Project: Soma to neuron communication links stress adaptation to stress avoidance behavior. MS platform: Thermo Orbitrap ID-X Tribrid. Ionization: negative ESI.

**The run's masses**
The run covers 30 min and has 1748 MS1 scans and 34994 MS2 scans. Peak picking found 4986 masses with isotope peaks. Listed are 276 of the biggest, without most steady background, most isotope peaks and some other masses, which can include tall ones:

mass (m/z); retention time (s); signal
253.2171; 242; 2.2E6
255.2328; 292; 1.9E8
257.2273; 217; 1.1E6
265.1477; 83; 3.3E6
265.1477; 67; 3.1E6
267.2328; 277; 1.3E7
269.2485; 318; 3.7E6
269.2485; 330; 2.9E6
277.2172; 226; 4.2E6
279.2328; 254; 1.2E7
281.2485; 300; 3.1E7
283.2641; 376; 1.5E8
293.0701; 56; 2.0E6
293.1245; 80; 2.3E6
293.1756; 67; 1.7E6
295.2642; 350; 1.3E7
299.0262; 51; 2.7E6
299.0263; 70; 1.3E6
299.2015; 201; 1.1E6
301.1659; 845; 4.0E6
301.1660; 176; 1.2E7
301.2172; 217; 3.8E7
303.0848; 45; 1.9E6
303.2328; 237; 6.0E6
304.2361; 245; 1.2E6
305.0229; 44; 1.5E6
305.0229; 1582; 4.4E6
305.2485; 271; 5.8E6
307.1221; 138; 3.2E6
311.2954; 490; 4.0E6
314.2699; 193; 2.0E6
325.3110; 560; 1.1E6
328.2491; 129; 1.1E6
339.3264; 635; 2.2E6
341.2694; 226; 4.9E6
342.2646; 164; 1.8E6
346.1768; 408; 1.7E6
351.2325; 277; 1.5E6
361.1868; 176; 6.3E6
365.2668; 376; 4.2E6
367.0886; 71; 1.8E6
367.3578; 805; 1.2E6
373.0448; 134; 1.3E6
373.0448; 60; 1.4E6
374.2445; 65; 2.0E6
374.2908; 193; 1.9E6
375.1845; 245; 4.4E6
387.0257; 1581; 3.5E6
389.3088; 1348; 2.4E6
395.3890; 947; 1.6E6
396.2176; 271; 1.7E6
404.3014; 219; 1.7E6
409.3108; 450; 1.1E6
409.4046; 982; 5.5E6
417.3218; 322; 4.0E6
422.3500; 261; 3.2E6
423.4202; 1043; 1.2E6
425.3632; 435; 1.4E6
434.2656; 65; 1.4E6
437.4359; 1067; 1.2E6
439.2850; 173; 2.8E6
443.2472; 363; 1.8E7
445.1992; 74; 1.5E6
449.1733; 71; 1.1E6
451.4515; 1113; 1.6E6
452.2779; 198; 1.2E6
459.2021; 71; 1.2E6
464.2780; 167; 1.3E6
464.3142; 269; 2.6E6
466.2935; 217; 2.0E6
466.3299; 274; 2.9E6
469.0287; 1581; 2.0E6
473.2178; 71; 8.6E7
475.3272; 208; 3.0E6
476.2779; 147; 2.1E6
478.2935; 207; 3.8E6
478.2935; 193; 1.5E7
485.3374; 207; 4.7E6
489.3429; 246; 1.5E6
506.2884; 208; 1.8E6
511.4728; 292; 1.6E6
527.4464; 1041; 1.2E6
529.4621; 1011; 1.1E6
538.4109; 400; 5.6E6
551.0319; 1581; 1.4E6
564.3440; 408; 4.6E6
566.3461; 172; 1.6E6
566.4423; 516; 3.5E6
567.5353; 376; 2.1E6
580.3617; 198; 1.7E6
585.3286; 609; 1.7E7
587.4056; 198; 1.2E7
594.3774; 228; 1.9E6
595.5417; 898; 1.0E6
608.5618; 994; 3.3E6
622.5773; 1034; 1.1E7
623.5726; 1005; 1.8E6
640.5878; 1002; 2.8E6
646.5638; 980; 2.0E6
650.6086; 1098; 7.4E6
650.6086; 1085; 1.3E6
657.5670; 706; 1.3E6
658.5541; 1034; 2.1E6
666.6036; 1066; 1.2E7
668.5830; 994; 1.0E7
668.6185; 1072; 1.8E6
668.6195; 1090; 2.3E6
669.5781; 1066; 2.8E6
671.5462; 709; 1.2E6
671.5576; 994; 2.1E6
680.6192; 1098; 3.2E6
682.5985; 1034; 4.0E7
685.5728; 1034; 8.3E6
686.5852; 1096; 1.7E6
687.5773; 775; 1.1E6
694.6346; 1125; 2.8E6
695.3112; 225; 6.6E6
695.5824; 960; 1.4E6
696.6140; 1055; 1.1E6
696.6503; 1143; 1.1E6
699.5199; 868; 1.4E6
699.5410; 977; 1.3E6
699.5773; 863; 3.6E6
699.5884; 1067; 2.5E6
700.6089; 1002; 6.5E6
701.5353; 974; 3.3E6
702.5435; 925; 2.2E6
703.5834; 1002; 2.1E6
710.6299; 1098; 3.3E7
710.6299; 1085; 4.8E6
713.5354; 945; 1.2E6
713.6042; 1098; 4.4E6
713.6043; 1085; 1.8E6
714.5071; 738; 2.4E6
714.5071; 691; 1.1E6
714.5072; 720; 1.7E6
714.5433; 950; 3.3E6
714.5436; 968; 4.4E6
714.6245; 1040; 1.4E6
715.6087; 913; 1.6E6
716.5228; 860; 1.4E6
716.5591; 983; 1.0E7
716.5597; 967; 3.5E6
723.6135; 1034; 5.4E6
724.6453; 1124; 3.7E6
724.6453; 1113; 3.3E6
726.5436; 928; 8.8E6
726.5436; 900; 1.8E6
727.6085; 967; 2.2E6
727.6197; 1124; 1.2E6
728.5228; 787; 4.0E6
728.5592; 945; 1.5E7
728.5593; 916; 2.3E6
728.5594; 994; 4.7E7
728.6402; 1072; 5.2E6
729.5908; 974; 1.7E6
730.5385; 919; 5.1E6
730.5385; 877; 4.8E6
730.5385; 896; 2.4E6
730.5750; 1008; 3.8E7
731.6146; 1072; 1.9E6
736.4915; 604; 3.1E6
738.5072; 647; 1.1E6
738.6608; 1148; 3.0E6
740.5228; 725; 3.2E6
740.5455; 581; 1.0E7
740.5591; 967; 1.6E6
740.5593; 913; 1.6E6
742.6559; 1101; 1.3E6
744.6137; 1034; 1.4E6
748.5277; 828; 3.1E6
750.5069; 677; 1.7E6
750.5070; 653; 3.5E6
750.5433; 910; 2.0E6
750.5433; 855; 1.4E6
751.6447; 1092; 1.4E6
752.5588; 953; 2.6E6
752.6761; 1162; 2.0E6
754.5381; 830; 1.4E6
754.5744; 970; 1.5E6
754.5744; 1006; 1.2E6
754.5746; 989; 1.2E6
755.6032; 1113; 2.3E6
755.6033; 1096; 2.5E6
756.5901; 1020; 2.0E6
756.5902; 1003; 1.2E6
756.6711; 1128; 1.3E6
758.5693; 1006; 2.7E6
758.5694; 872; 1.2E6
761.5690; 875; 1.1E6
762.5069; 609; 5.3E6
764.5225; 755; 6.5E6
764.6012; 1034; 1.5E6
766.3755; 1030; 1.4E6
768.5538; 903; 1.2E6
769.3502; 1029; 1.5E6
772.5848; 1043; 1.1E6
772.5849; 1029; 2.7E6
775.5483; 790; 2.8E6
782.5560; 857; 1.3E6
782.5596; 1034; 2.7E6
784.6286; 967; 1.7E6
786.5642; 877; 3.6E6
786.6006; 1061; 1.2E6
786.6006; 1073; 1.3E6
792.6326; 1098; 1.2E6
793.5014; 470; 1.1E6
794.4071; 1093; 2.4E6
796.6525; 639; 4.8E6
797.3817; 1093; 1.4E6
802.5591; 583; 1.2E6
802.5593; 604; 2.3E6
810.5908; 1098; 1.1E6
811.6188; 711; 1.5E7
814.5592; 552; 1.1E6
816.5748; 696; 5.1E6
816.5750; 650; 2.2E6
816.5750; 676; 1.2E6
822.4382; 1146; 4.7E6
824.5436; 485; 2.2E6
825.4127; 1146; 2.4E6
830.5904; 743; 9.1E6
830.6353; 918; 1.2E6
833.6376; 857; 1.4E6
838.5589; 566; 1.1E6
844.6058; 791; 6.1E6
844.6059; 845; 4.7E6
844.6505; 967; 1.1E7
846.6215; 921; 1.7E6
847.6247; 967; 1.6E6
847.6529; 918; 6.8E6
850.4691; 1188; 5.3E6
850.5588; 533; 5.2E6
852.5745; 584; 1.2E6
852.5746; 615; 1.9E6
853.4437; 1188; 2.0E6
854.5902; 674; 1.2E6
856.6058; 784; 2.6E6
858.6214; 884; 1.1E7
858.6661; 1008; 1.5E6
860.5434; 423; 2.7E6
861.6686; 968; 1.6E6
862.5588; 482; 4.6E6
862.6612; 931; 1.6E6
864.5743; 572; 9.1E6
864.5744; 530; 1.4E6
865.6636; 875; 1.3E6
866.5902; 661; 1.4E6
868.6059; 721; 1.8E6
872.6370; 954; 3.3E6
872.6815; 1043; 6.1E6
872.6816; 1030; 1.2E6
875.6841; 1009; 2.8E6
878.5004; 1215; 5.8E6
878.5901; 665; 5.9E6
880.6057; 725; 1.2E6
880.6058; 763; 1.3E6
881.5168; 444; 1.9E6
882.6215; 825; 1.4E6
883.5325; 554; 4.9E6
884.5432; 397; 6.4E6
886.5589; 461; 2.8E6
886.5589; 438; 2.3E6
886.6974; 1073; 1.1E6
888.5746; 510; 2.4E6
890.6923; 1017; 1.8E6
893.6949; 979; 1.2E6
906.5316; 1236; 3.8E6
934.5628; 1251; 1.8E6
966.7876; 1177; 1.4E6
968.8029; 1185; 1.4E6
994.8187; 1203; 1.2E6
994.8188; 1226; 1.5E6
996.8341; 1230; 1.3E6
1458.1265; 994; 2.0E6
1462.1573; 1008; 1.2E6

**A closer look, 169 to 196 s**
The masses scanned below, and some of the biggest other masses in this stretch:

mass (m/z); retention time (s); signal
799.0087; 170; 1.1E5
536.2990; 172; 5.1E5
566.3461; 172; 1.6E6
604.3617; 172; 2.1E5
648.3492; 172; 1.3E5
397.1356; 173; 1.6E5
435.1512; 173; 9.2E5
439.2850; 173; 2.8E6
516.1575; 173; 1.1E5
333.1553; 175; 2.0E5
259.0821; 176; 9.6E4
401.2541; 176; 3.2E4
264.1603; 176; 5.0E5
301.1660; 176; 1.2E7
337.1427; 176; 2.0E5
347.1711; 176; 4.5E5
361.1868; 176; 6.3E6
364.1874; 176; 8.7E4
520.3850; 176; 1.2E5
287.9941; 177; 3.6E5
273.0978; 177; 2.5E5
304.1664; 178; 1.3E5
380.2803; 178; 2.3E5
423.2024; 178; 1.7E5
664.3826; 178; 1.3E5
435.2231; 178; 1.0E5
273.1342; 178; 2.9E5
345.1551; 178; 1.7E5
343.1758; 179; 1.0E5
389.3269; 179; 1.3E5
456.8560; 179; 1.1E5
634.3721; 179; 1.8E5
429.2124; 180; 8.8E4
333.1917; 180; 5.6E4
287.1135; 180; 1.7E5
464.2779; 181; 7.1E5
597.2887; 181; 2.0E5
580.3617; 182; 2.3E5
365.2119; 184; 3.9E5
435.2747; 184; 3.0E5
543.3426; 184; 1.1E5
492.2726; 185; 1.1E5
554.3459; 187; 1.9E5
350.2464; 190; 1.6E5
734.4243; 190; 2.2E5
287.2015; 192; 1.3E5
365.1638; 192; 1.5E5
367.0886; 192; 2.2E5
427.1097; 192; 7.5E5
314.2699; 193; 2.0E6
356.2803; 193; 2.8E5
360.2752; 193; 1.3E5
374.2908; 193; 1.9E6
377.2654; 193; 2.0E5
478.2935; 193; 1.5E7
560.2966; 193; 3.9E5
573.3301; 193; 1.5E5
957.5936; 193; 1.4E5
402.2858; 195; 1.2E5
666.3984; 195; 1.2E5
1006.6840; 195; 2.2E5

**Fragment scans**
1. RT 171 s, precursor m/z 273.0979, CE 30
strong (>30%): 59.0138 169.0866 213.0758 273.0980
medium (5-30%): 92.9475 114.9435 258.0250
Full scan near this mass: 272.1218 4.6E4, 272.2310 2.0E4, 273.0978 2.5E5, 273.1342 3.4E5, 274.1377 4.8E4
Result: Composition C12H17O7-; not identified further.
Fragment ions: 273.0980 C12H17O7- (precursor); 213.0758 C10H13O5- (loss of C2H4O2); 169.0866 C9H13O3- (loss of C3H4O4); 59.0138 C2H3O2-

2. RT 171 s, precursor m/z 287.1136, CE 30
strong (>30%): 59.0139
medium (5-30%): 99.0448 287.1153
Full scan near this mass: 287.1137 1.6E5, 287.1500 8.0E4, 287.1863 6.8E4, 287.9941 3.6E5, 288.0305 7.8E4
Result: Composition C13H19O7-; not identified further.
Fragment ions: 287.1153 C13H19O7- (precursor); 99.0448 C5H7O2- (loss of C8H12O5); 59.0139 C2H3O2-

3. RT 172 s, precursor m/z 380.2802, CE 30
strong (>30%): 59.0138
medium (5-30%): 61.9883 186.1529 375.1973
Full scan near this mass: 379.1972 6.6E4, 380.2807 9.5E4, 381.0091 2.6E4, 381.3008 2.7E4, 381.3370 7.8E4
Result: Composition C22H38NO4-; not identified further.
Fragment ions: 59.0138 C2H3O2-

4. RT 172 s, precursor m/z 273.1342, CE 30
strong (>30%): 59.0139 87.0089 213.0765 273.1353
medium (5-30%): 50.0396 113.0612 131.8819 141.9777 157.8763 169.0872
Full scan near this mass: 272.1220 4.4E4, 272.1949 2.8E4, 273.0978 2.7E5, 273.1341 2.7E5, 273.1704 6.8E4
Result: Composition C13H21O6-; not identified further.
Fragment ions: 273.1353 C13H21O6- (precursor); 213.0765 C10H13O5- (loss of C3H8O); 169.0872 C9H13O3- (loss of C4H8O3); 113.0612 C6H9O2- (loss of C7H12O4); 87.0089 C3H3O3- (loss of C10H18O3); 59.0139 C2H3O2-

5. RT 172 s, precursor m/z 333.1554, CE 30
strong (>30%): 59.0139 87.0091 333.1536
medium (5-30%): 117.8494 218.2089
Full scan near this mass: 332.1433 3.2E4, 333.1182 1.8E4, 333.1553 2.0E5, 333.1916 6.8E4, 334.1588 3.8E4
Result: Composition C15H25O8-; not identified further.
Fragment ions: 333.1536 C15H25O8- (precursor); 87.0091 C3H3O3-; 59.0139 C2H3O2-

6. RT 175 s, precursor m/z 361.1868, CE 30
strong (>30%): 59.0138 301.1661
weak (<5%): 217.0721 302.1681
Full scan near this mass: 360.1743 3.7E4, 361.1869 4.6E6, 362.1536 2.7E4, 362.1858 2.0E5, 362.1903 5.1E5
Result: Composition C17H29O8-; not identified further.
Fragment ions: 301.1661 C15H25O6- (loss of C2H4O2); 59.0138 C2H3O2-

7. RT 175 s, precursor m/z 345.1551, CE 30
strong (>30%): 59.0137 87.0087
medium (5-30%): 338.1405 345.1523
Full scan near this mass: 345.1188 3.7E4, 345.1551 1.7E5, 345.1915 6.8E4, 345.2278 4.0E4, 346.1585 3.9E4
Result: Composition C16H25O8-; not identified further.
Fragment ions: 345.1523 C16H25O8- (precursor); 87.0087 C3H3O3-; 59.0137 C2H3O2-

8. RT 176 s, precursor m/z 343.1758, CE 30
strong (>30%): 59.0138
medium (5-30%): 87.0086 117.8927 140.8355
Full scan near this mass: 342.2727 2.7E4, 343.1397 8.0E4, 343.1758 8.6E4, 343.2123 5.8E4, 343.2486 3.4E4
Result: Composition C17H27O7-; not identified further.
Fragment ions: 87.0086 C3H3O3-; 59.0138 C2H3O2-

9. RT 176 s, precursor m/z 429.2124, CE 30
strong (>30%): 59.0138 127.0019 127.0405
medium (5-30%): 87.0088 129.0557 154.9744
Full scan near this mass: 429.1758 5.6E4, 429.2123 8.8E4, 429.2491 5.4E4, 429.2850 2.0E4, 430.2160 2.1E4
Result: Tentative composition C21H33O9-. This scan alone may not settle the call. The spectrum may be mixed.
Fragment ions: 129.0557 C6H9O3-; 127.0405 C6H7O3-; 87.0088 C3H3O3-; 59.0138 C2H3O2-

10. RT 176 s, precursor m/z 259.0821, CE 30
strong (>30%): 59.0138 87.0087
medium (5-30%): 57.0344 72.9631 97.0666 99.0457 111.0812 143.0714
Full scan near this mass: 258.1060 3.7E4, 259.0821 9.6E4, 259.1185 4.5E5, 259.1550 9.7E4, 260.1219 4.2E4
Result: Composition C11H15O7-; not identified further.
Fragment ions: 143.0714 C7H11O3- (loss of C4H4O4); 111.0812 C7H11O- (loss of C4H4O6); 99.0457 C5H7O2- (loss of C6H8O5); 97.0666 C6H9O- (loss of C5H6O6); 87.0087 C3H3O3- (loss of C8H12O4); 59.0138 C2H3O2-; 57.0344 C3H5O-

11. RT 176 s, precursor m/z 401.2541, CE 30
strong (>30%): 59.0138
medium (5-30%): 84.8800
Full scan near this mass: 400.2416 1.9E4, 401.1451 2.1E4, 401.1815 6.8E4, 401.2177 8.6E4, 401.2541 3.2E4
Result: Tentative composition C21H37O7-. This ion alone may not settle the call. The spectrum may be mixed.
Fragment ions: 59.0138 C2H3O2-

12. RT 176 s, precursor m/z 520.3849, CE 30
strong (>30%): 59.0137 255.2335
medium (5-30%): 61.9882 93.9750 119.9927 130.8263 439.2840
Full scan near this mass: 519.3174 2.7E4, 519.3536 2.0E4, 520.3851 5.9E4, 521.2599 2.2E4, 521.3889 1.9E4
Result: Candidate ion formulas, none certain: C27H54NO8- 0.80. If C27H54NO8-: peaks explained: 255.2335 C16H31O2-, 59.0137 C2H3O2-.

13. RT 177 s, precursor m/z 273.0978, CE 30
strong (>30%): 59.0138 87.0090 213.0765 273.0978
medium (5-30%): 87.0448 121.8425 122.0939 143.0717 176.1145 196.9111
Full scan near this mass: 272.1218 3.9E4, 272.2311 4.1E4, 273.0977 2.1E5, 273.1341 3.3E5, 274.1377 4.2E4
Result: Composition C12H17O7-; not identified further.
Fragment ions: 273.0978 C12H17O7- (precursor); 213.0765 C10H13O5- (loss of C2H4O2); 143.0717 C7H11O3- (loss of C5H6O4); 87.0448 C4H7O2- (loss of C8H10O5); 87.0090 C3H3O3- (loss of C9H14O4); 59.0138 C2H3O2-

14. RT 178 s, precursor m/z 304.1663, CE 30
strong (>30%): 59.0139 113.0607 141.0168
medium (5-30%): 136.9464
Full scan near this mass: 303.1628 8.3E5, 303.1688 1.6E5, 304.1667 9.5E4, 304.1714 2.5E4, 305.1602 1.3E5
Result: Composition C16H22N3O3-; not identified further. This ion alone may not settle the call.
Fragment ions: 113.0607 C6H9O2- (loss of C10H13N3O); 59.0139 C2H3O2-

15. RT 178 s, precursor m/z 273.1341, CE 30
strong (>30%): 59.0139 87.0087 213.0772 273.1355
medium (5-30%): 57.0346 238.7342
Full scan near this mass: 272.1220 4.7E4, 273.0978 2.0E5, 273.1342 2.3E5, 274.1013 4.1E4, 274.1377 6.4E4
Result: Composition C13H21O6-; not identified further.
Fragment ions: 273.1355 C13H21O6- (precursor); 213.0772 C10H13O5- (loss of C3H8O); 87.0087 C3H3O3- (loss of C10H18O3); 59.0139 C2H3O2-; 57.0346 C3H5O-

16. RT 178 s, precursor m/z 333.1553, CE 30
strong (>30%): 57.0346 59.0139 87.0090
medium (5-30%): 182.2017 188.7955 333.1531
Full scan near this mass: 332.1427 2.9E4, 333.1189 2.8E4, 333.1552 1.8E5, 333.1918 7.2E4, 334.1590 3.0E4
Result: Composition C15H25O8-; not identified further.
Fragment ions: 333.1531 C15H25O8- (precursor); 87.0090 C3H3O3-; 59.0139 C2H3O2-; 57.0346 C3H5O-

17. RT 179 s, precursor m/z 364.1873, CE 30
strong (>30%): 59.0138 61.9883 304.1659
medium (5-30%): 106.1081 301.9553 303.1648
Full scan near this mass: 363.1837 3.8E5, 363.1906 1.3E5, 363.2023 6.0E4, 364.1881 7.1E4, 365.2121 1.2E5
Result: Composition C18H26N3O5-; not identified further.
Fragment ions: 304.1659 C16H22N3O3- (loss of C2H4O2); 59.0138 C2H3O2-

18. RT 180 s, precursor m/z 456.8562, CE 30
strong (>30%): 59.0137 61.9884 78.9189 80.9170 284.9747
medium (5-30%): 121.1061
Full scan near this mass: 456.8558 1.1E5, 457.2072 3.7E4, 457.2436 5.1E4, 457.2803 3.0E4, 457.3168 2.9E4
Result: Likely inorganic or metal-containing ion. The spectrum may be mixed.

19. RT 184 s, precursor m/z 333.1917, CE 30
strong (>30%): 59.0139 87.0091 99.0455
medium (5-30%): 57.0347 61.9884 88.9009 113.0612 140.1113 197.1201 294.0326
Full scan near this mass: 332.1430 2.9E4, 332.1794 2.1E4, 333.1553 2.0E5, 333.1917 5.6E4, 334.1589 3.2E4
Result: Tentative composition C16H29O7-. This scan alone may not settle the call. The spectrum may be mixed.
Fragment ions: 113.0612 C6H9O2-; 99.0455 C5H7O2-; 87.0091 C3H3O3-; 59.0139 C2H3O2-; 57.0347 C3H5O-

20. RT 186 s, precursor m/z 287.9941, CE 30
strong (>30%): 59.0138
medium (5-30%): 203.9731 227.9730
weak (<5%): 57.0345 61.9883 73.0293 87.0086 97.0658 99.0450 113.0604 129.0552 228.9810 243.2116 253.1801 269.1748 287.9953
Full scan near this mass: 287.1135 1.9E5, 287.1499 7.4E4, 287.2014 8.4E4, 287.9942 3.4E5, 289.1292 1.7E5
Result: Losses from the precursor: C2H4O2 to 227.9730. Candidate ion formulas, none certain: C8H8N3O5P2- 0.62; C6H11NO8PS- 0.33. If right, neutral C8H9N3O5P2, [M-H]-. If C8H8N3O5P2-: peaks explained: 227.9730 C6H4N3O3P2-, 203.9731 C4H4N3O3P2-, 59.0138 C2H3O2-.

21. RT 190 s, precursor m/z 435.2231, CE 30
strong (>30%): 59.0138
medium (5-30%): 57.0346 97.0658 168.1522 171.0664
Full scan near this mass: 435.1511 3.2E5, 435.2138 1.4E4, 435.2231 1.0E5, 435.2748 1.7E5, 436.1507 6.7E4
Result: Tentative composition C20H35O10-. The spectrum may be mixed.
Fragment ions: 171.0664 C8H11O4-; 97.0658 C6H9O-; 59.0138 C2H3O2-; 57.0346 C3H5O-

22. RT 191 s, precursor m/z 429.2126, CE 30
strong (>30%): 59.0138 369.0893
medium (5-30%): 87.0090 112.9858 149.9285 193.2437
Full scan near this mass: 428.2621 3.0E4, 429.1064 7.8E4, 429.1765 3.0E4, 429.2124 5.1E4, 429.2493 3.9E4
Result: Tentative composition C21H33O9-. This scan alone may not settle the call. Some main peaks are unassigned, so the spectrum may be mixed. The spectrum may be mixed.

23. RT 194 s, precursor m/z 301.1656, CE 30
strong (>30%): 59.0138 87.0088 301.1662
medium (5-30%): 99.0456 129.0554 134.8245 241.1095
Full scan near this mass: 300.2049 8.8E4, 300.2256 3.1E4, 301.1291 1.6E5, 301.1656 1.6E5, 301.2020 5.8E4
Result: This mass peaks at the same time as that of scan 6, and the two masses fit one molecule, C15H26O6, as [M+CH3COO]- there and [M-H]- here. The ion is then C15H25O6-.
Fragment ions: 301.1662 C15H25O6- (precursor); 129.0554 C6H9O3- (loss of C9H16O3); 99.0456 C5H7O2-; 87.0088 C3H3O3-; 59.0138 C2H3O2-

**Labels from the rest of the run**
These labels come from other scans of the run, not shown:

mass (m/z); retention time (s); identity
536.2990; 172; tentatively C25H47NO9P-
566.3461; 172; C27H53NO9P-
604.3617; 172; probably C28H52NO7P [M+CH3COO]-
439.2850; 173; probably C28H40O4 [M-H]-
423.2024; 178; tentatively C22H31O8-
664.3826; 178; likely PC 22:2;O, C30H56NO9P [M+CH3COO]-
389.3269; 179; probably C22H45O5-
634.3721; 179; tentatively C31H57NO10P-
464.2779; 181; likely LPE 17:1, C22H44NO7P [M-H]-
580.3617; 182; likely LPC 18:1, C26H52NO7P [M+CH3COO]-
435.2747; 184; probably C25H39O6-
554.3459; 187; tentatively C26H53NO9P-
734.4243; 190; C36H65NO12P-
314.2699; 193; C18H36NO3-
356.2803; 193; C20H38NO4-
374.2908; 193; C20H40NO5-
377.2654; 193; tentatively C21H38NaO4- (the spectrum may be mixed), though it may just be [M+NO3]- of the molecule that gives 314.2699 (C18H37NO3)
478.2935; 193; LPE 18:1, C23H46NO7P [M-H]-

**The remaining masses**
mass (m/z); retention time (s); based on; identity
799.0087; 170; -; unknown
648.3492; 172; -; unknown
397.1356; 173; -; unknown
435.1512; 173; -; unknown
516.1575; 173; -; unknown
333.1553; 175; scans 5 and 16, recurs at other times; C15H25O8- (perhaps background, or a peak's tail)
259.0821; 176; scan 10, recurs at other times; C11H15O7- (perhaps background, or a peak's tail)
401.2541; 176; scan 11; tentatively C21H37O7- (the spectrum may be mixed)
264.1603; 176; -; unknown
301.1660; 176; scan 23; C15H25O6-, which with 347.1711 and 337.1427 fits [M-H]- of C15H26O6
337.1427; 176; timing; probably [M+Cl]- of the molecule that gives 301.1660 (C15H26O6)
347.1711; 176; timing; probably [M+HCOO]- of the molecule that gives 301.1660 (C15H26O6)
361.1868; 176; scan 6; C17H29O8-
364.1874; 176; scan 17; C18H26N3O5-
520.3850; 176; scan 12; unknown
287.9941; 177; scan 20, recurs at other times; unknown (perhaps background, or a peak's tail)
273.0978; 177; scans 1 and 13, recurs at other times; C12H17O7- (perhaps background, or a peak's tail)
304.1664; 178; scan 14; probably C16H22N3O3-
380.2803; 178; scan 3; C22H38NO4-
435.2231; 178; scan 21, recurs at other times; tentatively C20H35O10- (the spectrum may be mixed) (perhaps background, or a peak's tail)
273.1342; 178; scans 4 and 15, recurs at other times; C13H21O6- (perhaps background, or a peak's tail)
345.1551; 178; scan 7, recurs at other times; C16H25O8- (perhaps background, or a peak's tail)
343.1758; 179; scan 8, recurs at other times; C17H27O7- (perhaps background, or a peak's tail)
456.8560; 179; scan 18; probably an inorganic or metal-containing ion
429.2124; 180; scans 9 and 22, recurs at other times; tentatively C21H33O9- (the spectrum may be mixed) (perhaps background, or a peak's tail)
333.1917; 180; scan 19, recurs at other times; tentatively C16H29O7- (the spectrum may be mixed) (perhaps background, or a peak's tail)
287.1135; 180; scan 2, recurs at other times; C13H19O7- (perhaps background, or a peak's tail)
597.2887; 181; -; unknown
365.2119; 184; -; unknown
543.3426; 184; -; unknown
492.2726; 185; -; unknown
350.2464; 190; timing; probably [M+Cl]- of the molecule that gives 314.2699 (C18H37NO3)
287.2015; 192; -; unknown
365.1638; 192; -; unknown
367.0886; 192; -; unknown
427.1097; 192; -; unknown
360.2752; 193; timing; probably [M+HCOO]- of the molecule that gives 314.2699 (C18H37NO3)
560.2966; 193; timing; probably [M-H+CH3COONa]- of the molecule that gives 478.2935 (LPE 18:1)
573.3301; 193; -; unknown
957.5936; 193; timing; probably [2M-H]- of the molecule that gives 478.2935 (LPE 18:1)
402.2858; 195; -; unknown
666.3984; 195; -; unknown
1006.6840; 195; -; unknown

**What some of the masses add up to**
- At 176 s, 3 masses probably come from one molecule, C15H26O6: 301.1660 [M-H]-, 347.1711 [M+HCOO]- and 337.1427 [M+Cl]-.
- At 193 s, 3 masses probably come from one molecule, LPE 18:1 (C23H46NO7P): 478.2935 [M-H]-, 560.2966 [M-H+CH3COONa]- and 957.5936 [2M-H]-.
- At 193 s, 3 masses probably come from one molecule, C18H37NO3: 314.2699 [M-H]-, 360.2752 [M+HCOO]- and 350.2464 [M+Cl]-.